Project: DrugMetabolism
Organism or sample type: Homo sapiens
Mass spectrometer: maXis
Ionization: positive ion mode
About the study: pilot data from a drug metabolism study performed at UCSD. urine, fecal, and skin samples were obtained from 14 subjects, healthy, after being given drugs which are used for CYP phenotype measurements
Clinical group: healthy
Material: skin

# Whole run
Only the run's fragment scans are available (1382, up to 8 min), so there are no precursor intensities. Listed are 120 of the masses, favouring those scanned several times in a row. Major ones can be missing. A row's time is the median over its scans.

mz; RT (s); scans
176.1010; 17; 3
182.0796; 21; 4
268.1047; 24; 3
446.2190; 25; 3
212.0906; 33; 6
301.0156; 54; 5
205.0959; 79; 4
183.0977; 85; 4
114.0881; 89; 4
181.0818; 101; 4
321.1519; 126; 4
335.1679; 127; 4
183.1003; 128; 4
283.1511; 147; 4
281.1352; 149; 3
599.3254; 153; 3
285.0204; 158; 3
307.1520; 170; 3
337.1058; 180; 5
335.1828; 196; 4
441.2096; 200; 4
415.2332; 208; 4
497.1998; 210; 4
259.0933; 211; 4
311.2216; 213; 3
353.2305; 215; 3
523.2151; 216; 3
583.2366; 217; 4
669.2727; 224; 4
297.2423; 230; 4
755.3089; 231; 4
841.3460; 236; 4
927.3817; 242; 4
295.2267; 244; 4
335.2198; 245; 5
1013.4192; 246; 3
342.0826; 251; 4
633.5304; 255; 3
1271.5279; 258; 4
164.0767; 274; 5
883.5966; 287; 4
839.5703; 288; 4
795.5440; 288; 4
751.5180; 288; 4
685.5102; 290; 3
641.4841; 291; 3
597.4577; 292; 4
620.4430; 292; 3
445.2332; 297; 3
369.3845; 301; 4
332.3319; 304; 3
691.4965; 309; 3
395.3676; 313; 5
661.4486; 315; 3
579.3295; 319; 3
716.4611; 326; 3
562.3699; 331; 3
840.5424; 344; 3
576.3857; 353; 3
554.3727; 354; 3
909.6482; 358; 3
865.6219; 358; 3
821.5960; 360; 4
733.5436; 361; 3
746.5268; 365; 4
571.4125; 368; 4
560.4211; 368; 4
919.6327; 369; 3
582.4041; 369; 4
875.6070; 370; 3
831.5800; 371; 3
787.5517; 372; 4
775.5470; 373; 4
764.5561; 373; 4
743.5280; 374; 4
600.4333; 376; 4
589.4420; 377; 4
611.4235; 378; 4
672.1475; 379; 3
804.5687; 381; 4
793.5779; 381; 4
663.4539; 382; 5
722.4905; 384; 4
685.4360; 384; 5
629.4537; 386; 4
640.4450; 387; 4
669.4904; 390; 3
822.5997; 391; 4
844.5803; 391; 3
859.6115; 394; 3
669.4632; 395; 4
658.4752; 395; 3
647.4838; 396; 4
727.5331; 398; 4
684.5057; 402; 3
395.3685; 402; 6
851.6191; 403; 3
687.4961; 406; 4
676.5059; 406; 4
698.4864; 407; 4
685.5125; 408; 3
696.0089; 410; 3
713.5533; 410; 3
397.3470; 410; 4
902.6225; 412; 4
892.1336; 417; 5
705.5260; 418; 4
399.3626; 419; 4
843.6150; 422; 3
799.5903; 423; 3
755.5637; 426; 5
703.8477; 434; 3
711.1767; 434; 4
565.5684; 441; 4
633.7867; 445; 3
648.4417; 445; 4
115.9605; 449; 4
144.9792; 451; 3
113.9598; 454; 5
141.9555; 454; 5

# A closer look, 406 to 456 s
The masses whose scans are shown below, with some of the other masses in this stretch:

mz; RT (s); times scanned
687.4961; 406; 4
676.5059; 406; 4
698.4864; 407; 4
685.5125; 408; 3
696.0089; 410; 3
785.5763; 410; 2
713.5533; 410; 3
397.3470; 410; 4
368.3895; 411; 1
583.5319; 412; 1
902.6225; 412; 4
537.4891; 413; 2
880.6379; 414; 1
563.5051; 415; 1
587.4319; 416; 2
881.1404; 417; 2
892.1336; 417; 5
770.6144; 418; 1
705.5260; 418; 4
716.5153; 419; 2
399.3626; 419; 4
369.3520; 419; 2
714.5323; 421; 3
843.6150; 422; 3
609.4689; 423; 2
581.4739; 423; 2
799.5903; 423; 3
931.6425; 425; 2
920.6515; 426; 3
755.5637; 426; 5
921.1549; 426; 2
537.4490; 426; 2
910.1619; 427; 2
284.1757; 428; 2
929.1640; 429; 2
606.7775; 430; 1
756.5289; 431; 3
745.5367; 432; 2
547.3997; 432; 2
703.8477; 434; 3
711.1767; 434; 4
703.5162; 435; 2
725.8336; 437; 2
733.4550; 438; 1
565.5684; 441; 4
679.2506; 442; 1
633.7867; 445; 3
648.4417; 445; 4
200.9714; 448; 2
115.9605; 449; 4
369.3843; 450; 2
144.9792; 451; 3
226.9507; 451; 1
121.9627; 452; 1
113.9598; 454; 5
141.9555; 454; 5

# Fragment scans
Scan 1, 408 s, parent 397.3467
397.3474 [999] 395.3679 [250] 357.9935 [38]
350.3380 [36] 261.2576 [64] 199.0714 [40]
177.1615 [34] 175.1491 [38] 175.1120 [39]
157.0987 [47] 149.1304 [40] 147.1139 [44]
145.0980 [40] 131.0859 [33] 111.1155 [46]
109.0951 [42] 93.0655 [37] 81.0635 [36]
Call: Composition C28H45O+; not identified further. A better scan would help confirm this.

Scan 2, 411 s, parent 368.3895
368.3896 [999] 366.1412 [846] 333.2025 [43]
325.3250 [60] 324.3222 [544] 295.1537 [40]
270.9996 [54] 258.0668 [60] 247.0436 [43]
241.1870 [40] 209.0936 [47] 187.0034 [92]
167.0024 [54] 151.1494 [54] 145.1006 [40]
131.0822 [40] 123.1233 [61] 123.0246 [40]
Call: Tentative composition C24H50NO+. A better scan would help confirm this.

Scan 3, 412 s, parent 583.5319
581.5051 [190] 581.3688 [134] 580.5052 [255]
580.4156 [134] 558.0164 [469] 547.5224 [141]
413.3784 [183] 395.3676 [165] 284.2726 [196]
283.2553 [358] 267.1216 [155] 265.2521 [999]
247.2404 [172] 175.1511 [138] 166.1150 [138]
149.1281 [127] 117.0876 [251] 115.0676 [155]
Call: Tentative composition C36H71O5+. Some main peaks are unassigned, so the spectrum may be mixed.

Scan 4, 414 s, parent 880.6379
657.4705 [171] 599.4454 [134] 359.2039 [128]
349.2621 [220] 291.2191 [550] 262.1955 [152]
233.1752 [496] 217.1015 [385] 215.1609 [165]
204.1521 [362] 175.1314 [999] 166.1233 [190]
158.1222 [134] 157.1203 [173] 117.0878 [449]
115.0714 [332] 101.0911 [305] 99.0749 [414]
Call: Small ions: 166.1233 C10H16NO+.

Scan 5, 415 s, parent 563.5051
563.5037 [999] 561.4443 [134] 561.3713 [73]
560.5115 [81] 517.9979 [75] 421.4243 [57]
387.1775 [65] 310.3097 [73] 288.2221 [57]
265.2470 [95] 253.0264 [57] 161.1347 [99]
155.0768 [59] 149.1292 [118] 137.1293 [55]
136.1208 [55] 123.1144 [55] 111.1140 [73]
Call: Tentative composition C36H67O4+. A better scan would help confirm this.

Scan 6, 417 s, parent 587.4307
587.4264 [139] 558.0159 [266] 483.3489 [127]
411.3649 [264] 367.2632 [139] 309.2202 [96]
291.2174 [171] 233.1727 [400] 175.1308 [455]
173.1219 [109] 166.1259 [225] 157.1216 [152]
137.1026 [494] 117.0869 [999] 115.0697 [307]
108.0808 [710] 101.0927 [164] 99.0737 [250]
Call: Small ions: 108.0808 C7H10N+.

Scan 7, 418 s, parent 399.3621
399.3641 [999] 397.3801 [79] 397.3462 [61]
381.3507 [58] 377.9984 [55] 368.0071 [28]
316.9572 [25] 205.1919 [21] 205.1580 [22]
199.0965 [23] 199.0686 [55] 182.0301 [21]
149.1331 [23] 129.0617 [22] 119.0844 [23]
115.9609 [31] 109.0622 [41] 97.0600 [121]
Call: Tentative composition C28H47O+.

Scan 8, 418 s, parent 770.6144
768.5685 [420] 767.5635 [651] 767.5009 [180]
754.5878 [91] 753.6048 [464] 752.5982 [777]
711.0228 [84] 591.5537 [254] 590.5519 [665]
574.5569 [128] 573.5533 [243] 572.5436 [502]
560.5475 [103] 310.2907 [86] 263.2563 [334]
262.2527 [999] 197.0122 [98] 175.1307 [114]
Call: Ion C44H84NO9+, likely [M+H]+ of C44H83NO9; structure open.
Peaks:
752.5982 = C44H82NO8+ (H2O lost)
590.5519 = C38H72NO3+
574.5569 = C38H72NO2+
573.5533 = C39H73O2+
572.5436 = C38H70NO2+
262.2527 = C18H32N+
175.1307 = C9H19O3+

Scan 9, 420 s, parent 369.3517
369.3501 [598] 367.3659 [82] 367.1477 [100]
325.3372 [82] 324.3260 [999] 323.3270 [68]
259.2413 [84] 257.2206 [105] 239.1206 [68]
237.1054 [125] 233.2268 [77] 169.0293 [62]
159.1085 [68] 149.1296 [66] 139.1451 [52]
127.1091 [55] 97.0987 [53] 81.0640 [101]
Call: Tentative composition C27H45+. A better scan would help confirm this.

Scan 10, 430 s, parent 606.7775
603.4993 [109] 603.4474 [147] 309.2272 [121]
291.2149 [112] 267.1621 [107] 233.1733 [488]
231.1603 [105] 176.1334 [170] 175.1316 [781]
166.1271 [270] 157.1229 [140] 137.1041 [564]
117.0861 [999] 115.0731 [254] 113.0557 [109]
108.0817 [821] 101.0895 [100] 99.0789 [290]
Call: Small ions: 157.1229 C9H17O2+, 108.0817 C7H10N+.

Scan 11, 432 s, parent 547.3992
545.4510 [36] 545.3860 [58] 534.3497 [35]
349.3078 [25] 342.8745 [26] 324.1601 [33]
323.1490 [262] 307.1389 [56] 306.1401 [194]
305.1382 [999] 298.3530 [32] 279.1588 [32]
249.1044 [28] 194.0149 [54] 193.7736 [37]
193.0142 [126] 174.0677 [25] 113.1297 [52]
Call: Ion C33H55O6+, likely [M+H]+ of C33H54O6; structure open.
Peaks:
323.1490 = C17H23O6+
305.1382 = C17H21O5+
193.0142 = C9H5O5+

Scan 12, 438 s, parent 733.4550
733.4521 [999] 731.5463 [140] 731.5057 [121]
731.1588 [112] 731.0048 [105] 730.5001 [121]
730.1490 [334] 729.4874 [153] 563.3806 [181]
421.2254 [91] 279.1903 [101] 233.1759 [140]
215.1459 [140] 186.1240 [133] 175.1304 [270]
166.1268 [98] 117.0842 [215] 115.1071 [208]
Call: No confident match or formula.

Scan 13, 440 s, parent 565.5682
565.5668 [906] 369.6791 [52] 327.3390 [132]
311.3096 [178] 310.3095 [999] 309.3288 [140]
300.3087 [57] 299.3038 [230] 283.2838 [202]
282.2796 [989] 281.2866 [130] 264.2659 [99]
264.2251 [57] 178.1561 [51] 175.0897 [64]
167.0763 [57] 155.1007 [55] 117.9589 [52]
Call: Tentatively N-[2-(hexadecanoylamino)ethyl]octadecanamide, CCCCCCCCCCCCCCCCCC(=O)NCCNC(=O)CCCCCCCCCCCCCCC or a related isomer (C36H72N2O2, [M+H]+). A better scan would help confirm this.
Peaks:
565.5668 = precursor
327.3390 = C20H43N2O+
310.3095 = C20H40NO+
299.3038 = C18H39N2O+
282.2796 = C18H36NO+
264.2659 = C18H34N+

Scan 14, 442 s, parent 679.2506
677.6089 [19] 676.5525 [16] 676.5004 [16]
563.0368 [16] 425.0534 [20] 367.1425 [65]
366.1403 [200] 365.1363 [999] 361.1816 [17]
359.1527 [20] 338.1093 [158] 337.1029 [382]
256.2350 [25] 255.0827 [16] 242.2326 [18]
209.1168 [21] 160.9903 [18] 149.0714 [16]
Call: Unknown.

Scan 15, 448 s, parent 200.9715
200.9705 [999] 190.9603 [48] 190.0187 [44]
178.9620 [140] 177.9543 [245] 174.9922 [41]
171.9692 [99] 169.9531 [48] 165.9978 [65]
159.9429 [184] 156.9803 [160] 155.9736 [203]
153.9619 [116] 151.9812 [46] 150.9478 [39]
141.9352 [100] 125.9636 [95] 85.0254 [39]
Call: Likely inorganic or metal-containing ion. A better scan would help confirm this.

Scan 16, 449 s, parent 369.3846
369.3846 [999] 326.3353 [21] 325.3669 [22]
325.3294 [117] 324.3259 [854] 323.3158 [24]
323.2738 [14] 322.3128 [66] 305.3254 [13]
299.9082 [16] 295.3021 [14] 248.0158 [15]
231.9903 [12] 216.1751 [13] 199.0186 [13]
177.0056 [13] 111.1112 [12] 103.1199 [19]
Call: Likely Stearamidopropyl dimethylamine, CCCCCCCCCCCCCCCCCC(=O)NCCCN(C)C or a close isomer (C23H48N2O, [M+H]+). A better scan would help confirm this.
Peaks:
369.3846 = precursor
324.3259 = C21H42NO+ (C2H7N lost)

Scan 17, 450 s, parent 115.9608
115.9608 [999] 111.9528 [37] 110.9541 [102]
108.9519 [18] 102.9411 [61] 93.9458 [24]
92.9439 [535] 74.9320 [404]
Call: Likely inorganic or metal-containing ion.

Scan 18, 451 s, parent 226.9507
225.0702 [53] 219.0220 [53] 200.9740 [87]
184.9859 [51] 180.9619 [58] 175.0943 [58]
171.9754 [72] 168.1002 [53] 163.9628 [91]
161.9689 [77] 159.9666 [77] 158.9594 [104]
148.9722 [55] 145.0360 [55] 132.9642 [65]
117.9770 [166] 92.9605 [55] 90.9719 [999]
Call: Likely salt cluster ion. A better scan would help confirm this.

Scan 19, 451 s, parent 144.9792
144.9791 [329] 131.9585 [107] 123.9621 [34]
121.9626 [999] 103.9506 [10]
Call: Likely inorganic or metal-containing ion. A better scan would help confirm this.

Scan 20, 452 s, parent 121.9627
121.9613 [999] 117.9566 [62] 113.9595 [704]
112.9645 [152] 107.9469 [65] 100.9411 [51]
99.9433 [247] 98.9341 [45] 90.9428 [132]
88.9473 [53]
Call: Likely inorganic or metal-containing ion.

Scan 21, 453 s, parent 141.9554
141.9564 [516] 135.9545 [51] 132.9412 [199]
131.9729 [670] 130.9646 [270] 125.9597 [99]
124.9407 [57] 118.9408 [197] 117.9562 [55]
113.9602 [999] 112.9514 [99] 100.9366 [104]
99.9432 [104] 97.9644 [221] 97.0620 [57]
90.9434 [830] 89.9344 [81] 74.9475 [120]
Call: Likely inorganic or metal-containing ion.

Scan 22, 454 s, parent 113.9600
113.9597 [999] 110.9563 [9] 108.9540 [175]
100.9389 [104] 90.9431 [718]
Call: Likely inorganic or metal-containing ion.

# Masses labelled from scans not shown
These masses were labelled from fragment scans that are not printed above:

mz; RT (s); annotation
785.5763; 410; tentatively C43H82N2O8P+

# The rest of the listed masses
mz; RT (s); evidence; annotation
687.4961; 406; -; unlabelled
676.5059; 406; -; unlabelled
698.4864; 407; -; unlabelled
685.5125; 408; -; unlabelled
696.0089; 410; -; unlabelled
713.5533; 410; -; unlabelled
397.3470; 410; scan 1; probably C28H45O+
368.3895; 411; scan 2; tentatively C24H50NO+
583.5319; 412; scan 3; tentatively C36H71O5+ (the spectrum may be mixed)
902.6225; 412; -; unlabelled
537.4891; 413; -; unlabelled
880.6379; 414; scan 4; unlabelled
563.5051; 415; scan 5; tentatively C36H67O4+
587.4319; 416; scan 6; unlabelled
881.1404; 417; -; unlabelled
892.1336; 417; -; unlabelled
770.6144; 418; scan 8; probably C44H83NO9 [M+H]+
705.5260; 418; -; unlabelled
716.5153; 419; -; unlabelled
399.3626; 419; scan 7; tentatively C28H47O+
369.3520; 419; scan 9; tentatively C27H45+
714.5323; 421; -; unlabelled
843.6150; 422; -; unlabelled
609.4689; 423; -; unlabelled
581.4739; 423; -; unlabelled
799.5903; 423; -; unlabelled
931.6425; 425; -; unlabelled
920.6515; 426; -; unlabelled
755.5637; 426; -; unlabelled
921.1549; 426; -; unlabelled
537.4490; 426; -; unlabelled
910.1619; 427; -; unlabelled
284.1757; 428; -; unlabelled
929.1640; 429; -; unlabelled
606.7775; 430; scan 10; unlabelled
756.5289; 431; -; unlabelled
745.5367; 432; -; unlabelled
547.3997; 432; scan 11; probably C33H54O6 [M+H]+
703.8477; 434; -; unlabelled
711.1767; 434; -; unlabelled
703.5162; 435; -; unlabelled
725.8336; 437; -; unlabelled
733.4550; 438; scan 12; unlabelled
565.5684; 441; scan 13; tentatively N-[2-(hexadecanoylamino)ethyl]octadecanamide or an isomer, C36H72N2O2 [M+H]+, usually a lab contaminant
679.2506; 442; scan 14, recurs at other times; unlabelled (perhaps background, or a peak's tail)
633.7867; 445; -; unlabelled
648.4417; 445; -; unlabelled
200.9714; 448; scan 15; probably an inorganic or metal-containing ion
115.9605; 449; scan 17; probably an inorganic or metal-containing ion
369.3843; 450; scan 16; likely Stearamidopropyl dimethylamine or an isomer, C23H48N2O [M+H]+, usually a lab contaminant
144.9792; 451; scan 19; probably an inorganic or metal-containing ion
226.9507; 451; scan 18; probably a salt cluster ion
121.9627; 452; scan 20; probably an inorganic or metal-containing ion
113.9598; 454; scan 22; probably an inorganic or metal-containing ion
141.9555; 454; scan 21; probably an inorganic or metal-containing ion